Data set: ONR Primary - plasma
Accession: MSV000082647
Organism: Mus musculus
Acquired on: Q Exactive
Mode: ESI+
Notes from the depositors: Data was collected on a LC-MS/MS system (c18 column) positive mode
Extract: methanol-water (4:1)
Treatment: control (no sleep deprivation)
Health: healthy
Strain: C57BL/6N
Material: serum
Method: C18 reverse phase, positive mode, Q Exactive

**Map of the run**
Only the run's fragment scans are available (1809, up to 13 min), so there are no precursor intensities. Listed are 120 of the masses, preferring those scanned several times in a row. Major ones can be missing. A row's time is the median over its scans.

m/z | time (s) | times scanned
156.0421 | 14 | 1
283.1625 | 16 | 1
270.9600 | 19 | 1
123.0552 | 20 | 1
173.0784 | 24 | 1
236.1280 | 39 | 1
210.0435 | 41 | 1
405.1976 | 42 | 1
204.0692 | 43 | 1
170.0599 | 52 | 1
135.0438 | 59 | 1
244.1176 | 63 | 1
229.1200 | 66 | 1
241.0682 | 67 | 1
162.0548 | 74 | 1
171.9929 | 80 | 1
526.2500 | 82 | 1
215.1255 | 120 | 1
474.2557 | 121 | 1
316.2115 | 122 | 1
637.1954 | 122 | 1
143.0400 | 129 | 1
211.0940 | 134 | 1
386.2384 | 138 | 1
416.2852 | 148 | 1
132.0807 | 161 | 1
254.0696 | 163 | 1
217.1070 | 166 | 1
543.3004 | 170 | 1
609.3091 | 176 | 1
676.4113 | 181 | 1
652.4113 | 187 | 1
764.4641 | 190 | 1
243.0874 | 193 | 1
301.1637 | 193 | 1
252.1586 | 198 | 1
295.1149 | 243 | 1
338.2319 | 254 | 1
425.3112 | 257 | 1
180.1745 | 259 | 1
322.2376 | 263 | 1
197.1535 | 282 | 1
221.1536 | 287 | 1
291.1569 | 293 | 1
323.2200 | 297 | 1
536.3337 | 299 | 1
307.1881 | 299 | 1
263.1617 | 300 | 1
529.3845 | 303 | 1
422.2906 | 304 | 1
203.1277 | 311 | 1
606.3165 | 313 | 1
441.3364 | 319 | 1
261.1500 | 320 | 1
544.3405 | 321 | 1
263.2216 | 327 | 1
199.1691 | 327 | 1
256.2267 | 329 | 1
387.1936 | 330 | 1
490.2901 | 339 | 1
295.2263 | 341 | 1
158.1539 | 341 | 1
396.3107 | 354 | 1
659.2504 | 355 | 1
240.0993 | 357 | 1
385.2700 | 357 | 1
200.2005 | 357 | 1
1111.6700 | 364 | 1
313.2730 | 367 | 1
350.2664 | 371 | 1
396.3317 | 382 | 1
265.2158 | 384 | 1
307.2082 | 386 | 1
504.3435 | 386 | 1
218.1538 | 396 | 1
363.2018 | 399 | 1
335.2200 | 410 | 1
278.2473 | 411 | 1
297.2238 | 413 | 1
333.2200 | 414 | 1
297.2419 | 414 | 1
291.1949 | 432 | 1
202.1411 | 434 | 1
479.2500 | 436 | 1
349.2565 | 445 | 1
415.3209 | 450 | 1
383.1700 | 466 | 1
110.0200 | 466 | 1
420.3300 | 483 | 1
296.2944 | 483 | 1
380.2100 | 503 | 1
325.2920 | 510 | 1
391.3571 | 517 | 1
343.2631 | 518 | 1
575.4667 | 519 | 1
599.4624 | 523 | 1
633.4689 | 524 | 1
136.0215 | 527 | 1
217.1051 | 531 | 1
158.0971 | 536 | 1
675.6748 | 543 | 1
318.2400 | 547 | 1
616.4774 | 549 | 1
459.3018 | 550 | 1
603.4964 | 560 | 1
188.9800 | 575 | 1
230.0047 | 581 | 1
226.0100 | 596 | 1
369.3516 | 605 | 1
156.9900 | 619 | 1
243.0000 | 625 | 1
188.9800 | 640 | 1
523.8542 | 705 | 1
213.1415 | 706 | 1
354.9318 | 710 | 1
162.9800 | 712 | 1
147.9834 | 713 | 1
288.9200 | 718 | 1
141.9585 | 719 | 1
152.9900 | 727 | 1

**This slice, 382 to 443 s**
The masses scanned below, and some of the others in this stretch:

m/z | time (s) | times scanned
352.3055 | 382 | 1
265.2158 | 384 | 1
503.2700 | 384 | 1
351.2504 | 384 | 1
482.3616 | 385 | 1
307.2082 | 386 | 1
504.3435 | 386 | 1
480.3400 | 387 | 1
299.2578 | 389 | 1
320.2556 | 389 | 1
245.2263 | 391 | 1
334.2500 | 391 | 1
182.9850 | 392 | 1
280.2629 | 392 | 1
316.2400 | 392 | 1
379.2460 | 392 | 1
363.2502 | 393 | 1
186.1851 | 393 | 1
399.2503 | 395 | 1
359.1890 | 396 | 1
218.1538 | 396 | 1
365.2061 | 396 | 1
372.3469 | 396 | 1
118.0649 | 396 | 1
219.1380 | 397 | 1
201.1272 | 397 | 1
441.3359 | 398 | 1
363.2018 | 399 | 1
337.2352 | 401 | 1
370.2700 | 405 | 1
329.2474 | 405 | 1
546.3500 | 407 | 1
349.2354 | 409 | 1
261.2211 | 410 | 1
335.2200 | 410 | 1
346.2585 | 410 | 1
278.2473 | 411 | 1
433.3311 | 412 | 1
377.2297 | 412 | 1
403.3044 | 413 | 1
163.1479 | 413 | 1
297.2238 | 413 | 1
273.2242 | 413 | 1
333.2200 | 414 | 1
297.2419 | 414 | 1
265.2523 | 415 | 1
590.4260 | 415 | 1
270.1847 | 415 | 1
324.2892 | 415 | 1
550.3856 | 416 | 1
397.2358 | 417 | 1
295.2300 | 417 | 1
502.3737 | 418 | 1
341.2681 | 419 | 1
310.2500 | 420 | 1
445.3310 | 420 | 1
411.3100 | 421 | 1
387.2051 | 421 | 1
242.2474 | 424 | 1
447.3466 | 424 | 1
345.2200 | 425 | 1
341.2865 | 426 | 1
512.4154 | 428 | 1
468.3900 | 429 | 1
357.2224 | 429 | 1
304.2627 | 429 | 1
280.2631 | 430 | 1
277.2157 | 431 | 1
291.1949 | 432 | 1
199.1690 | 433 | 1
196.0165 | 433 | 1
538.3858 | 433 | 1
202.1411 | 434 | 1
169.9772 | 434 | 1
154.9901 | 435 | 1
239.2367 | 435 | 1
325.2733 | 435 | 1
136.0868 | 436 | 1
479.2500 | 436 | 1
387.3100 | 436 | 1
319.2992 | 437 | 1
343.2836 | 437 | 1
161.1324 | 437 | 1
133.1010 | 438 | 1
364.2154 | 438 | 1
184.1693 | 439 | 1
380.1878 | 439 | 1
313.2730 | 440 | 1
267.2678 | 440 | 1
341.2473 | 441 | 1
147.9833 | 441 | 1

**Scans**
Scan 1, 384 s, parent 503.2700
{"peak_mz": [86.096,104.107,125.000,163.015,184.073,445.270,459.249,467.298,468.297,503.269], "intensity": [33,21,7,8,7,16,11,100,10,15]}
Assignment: Small ions: 104.107 C5H14NO+, 86.096 C5H12N+. Often a marker: 104.107 (choline); isomers are possible. No confident formula. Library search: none.

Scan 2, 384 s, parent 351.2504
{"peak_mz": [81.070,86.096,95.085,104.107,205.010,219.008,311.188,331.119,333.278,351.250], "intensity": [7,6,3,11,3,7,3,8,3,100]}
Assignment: Small ions: 104.107 C5H14NO+, 95.085 C7H11+, 86.096 C5H12N+, 81.070 C6H9+. Often a marker: 104.107 (choline), 86.096 (leucine or isoleucine immonium); isomers are possible. No confident formula. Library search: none.

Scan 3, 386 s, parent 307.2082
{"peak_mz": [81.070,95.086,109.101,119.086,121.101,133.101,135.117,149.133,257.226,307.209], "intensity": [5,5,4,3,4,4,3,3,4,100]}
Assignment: Small ions: 133.101 C10H13+, 121.101 C9H13+, 109.101 C8H13+, 95.086 C7H11+, 81.070 C6H9+. No confident formula. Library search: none.

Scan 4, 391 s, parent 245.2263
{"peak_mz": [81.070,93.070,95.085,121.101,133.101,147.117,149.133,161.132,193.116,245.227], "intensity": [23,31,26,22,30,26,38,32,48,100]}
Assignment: Fragment formulas: 161.132 C12H17+, 149.133 C11H17+, 93.070 C7H9+. Ion formula C18H29+; adduct and structure open. (p = 1.00).
Chance of each structure for C18H30O [M+H-H2O]+:
- octadeca-7,9,12,15-tetraen-6-ol, CCC=CCC=CCC=CC=CC(O)CCCCC: 44%
- octadeca-3,6,10,12-tetraen-9-ol, CCC=CCC=CCC(O)C=CC=CCCCCC: 6%
- octadeca-4,6,9,12-tetraen-3-ol, CCCCCC=CCC=CCC=CC=CC(O)CC: 4%
- something else: 46%

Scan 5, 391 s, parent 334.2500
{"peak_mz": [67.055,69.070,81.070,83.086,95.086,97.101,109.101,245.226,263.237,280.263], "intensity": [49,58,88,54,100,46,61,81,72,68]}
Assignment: Small ions: 109.101 C8H13+, 95.086 C7H11+, 83.086 C6H11+, 81.070 C6H9+, 69.070 C5H9+. No confident formula. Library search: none. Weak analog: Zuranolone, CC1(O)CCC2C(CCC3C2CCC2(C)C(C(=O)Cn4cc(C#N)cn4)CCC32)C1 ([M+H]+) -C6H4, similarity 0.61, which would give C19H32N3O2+.

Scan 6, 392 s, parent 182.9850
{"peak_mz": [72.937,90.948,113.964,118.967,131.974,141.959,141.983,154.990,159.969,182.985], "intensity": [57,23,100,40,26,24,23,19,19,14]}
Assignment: Reads as inorganic or metal-containing ion. (p = 0.80)

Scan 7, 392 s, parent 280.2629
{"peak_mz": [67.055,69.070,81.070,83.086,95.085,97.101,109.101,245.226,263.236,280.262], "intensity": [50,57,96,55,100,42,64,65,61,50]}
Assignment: Losses from the precursor: NH3 to 263.236, H2O + NH3 to 245.226. Ion formula C18H34NO+; adduct and structure open. (p = 1.00)

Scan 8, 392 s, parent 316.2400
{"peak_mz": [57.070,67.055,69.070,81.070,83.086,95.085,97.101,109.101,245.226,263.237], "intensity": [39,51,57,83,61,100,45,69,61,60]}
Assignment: Small ions: 109.101 C8H13+, 95.085 C7H11+, 83.086 C6H11+, 81.070 C6H9+, 69.070 C5H9+. No confident formula. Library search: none.

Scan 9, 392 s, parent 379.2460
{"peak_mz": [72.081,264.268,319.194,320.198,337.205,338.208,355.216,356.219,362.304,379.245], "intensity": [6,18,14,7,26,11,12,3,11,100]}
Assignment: Small ions: 72.081 C4H10N+. No confident formula. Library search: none.

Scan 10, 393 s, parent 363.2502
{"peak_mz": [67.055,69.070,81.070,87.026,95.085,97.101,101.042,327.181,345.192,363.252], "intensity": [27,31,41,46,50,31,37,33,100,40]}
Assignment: Small ions: 97.101 C7H13+, 95.085 C7H11+, 81.070 C6H9+, 69.070 C5H9+, 67.055 C5H7+. No confident formula. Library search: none.

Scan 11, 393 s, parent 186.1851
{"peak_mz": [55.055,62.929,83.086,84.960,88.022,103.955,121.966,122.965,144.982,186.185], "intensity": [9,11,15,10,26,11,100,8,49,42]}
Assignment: Tentative composition C11H24NO+. The call may need more than this one scan. Much of the strong signal is not assigned to this ion.

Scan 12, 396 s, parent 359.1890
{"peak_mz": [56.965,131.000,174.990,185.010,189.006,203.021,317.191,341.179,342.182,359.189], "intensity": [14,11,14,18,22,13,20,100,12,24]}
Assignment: Reads as metal adduct ion. (p = 0.57)

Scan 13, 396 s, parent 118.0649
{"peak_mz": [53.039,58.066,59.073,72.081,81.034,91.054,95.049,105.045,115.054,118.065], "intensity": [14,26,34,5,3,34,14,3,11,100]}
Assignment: Losses from the precursor: HCN to 91.054. Assigned ions: 91.054 C7H7+, 53.039 C4H5+. Ion formula C8H8N+; adduct and structure open.

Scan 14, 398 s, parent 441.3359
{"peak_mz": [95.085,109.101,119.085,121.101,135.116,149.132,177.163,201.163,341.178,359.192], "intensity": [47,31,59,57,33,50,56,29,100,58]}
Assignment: Ion C29H45O3+, likely [M+H]+ of C29H44O3; structure open. (p = 0.91)

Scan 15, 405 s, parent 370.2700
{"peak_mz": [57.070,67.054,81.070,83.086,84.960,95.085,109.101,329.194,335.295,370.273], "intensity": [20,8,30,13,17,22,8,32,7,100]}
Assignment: Small ions: 95.085 C7H11+, 83.086 C6H11+, 81.070 C6H9+, 67.054 C5H7+, 57.070 C4H9+. No confident formula. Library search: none.

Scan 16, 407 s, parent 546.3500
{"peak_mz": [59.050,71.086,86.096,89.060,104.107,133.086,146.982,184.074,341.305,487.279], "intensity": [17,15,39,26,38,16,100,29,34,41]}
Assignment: Ion C26H54NNaO7P+, likely [M+Na]+ of C26H54NO7P; structure open. (p = 0.95) Class: Glycerophospholipids.

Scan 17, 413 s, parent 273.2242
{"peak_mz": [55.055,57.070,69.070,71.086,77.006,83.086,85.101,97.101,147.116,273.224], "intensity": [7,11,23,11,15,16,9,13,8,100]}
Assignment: Small ions: 97.101 C7H13+, 83.086 C6H11+, 71.086 C5H11+, 69.070 C5H9+, 57.070 C4H9+. Formula candidates: C16H33OS+ 0.63. The first would be C16H32OS as [M+H]+. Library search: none.

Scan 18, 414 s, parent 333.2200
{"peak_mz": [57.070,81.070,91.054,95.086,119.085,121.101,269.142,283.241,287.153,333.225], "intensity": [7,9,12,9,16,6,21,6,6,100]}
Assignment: Small ions: 119.085 C9H11+, 95.086 C7H11+, 91.054 C7H7+, 81.070 C6H9+, 57.070 C4H9+. Often a marker: 91.054 (benzyl or tropylium); isomers are possible. No confident formula. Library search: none.

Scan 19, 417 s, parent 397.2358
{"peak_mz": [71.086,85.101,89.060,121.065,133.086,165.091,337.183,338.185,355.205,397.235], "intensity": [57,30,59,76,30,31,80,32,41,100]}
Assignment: Small ions: 133.086 C6H13O3+, 121.065 C8H9O+, 89.060 C4H9O2+, 85.101 C6H13+, 71.086 C5H11+. Often a marker: 133.086 (polyethylene glycol unit), 89.060 (polyethylene glycol unit); isomers are possible. No confident formula. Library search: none.

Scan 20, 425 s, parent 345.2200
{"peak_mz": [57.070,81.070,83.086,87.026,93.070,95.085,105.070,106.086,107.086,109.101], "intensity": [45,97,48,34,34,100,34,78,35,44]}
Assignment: Small ions: 106.086 C4H12NO2+, 95.085 C7H11+, 83.086 C6H11+, 81.070 C6H9+, 57.070 C4H9+. Formula candidates: C17H33N2O3S+ 0.24. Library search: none.

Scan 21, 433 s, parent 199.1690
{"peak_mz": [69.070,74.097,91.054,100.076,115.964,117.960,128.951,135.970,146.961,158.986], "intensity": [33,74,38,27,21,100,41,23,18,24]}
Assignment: Ion C12H23O2+, likely [M+H]+ of C12H22O2; structure open. Much of the strong signal is not assigned to this ion.

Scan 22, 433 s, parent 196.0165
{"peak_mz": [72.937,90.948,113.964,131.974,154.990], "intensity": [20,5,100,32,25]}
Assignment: Reads as inorganic or metal-containing ion. (p = 0.80)

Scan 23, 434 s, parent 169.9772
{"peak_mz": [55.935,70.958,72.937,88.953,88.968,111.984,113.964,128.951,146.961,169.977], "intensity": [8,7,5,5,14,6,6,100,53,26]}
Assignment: Reads as inorganic or metal-containing ion. (p = 0.80)

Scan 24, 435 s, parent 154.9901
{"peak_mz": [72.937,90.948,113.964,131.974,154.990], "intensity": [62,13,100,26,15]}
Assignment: Reads as inorganic or metal-containing ion. (p = 0.80)

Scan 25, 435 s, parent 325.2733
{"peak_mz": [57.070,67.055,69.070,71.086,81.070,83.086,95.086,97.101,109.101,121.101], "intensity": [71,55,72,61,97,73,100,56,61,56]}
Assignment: Fragment formulas: 95.086 C7H11+, 83.086 C6H11+, 81.070 C6H9+. Ion C20H37O3+, likely [M+H-H2O]+ of C20H38O4; structure open. (p = 0.89) Class: Glycerolipids.

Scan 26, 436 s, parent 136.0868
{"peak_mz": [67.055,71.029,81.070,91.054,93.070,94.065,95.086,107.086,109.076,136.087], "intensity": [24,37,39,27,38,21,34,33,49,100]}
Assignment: Losses from the precursor: HCN to 109.076. Ion formula C7H10N3+; adduct and structure open.

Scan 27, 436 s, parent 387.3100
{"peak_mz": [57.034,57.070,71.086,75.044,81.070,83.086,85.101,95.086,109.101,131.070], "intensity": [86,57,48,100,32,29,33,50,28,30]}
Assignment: Ion C22H43O5+, likely [M+H]+ of C22H42O5; structure open. (p = 0.85) Class: Glycerolipids.

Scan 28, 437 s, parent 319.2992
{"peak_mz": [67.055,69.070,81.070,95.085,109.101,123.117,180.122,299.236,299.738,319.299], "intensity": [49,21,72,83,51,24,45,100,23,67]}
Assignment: Assigned ions: 109.101 C8H13+, 95.085 C7H11+, 81.070 C6H9+, 67.055 C5H7+. Tentative composition C22H39O+. (p = 0.88)

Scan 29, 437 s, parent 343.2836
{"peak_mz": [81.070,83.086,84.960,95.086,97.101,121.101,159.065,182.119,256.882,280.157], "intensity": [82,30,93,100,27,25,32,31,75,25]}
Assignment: Ion C20H39O4+, likely [M+H]+ of C20H38O4; structure open. (p = 0.76)

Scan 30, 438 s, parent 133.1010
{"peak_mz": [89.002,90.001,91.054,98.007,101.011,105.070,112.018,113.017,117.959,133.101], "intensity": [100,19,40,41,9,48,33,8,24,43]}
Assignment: Losses from the precursor: C2H4 to 105.070, C3H6 to 91.054. Fragments: 105.070 C8H9+, 91.054 C7H7+. Ion formula C10H13+; adduct and structure open. Much of the strong signal is not assigned to this ion.

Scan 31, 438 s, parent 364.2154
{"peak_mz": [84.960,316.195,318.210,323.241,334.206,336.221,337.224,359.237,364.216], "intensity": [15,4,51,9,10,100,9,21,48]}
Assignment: Losses from the precursor: CO to 336.221, CH2O to 334.206, CH2O2 to 318.210. Formula candidates: C17H34NO5S+ 0.82. The first would be C17H33NO5S as [M+H]+. Assuming C17H34NO5S+: assigned product ions: 336.221 C16H34NO4S+, 334.206 C16H32NO4S+, 318.210 C16H32NO3S+, 316.195 C16H30NO3S+. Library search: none.

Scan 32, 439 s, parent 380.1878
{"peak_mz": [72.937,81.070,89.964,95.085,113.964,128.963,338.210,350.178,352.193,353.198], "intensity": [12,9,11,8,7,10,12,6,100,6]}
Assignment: Losses from the precursor: CO to 352.193. Small ions: 95.085 C7H11+, 81.070 C6H9+. Formula candidates: C20H30NO4S+ 0.66. The first would be C20H29NO4S as [M+H]+. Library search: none.

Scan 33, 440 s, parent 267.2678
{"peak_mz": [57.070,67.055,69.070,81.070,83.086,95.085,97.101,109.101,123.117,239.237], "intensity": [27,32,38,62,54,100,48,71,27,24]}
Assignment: Losses from the precursor: C2H4 to 239.237. Ion formula C18H35O+; adduct and structure open. (p = 1.00) Class: Fatty Acyls.

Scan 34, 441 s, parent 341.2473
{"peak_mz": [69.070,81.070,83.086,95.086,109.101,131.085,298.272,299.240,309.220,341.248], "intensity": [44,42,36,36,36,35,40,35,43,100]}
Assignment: A weak lead: FA 22:6;O methyl ester, C23H34O3, [M+H-H2O]+. This scan alone may not settle the call. (p = 0.78)

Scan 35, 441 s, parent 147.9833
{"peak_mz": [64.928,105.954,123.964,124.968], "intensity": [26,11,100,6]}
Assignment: Reads as inorganic or metal-containing ion. (p = 0.80)

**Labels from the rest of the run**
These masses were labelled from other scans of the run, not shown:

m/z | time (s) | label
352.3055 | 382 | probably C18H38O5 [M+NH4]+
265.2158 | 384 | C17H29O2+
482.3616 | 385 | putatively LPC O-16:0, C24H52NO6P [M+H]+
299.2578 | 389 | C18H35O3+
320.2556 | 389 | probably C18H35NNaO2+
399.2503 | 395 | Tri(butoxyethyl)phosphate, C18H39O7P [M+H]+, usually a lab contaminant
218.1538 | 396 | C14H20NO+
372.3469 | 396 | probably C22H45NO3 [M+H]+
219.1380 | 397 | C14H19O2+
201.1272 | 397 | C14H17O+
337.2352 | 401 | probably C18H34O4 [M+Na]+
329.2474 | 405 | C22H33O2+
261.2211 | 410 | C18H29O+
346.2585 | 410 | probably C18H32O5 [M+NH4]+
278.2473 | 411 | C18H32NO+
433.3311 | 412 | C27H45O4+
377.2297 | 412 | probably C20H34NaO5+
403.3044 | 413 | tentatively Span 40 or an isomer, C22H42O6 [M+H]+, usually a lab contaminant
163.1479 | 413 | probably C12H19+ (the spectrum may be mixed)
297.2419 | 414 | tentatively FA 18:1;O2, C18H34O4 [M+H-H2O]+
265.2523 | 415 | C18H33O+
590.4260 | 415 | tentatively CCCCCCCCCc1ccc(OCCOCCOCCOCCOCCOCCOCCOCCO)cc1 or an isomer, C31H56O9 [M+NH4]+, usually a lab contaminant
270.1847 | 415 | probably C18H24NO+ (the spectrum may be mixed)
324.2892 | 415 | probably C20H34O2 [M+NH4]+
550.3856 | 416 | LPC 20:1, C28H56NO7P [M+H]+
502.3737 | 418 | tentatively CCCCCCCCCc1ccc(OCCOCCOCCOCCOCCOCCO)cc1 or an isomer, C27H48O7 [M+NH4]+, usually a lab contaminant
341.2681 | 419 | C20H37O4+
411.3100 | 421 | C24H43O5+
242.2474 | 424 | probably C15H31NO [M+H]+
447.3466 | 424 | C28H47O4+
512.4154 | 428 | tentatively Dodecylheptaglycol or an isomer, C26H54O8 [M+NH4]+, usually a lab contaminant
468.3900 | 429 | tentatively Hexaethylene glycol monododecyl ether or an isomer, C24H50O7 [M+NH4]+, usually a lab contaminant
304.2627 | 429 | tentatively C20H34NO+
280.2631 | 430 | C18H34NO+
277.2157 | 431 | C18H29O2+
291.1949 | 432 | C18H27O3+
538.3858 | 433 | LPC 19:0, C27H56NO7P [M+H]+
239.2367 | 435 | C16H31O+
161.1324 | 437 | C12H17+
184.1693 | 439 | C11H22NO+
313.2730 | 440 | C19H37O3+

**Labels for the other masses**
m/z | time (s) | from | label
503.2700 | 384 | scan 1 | unknown
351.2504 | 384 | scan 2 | unknown
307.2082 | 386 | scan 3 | unknown
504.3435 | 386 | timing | probably [M+Na]+ of the molecule that gives 482.3616 (putatively LPC O-16:0)
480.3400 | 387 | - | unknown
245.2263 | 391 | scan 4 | C18H29+
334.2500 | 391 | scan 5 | unknown
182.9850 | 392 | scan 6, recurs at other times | probably an inorganic or metal-containing ion (perhaps background, or a peak's tail)
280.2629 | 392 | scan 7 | C18H34NO+
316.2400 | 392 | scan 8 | unknown
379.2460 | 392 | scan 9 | unknown
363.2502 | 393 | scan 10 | unknown
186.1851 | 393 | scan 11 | tentatively C11H24NO+ (the spectrum may be mixed)
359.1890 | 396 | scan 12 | probably a metal adduct ion
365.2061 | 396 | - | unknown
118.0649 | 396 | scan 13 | probably C8H8N+
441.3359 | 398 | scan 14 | probably C29H44O3 [M+H]+
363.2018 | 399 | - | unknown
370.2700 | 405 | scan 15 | unknown
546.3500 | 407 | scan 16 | probably C26H54NO7P [M+Na]+
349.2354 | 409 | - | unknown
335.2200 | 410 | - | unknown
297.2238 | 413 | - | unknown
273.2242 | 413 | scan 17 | unknown
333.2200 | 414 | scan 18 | unknown
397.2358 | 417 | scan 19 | unknown
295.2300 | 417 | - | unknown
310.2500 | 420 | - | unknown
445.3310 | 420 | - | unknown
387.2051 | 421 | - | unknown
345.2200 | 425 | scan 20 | unknown
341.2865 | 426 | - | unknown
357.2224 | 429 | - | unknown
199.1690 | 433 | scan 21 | probably C12H22O2 [M+H]+ (the spectrum may be mixed)
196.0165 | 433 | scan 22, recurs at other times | probably an inorganic or metal-containing ion (perhaps background, or a peak's tail)
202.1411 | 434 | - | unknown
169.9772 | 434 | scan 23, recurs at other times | probably an inorganic or metal-containing ion (perhaps background, or a peak's tail)
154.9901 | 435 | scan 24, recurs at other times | probably an inorganic or metal-containing ion (perhaps background, or a peak's tail)
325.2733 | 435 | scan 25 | probably C20H38O4 [M+H-H2O]+
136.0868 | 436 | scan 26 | probably C7H10N3+
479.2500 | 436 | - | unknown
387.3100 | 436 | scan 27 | probably C22H42O5 [M+H]+
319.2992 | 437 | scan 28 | tentatively C22H39O+
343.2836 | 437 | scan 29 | probably C20H38O4 [M+H]+
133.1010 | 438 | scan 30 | probably C10H13+ (the spectrum may be mixed)
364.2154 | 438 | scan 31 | unknown
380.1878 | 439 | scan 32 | unknown
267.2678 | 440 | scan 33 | C18H35O+
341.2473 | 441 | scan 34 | tentatively FA 22:6;O methyl ester, C23H34O3 [M+H-H2O]+
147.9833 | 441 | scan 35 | probably an inorganic or metal-containing ion

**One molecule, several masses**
- At 385 s, 2 masses probably come from one molecule, putatively LPC O-16:0 (C24H52NO6P): 482.3616 [M+H]+ and 504.3435 [M+Na]+.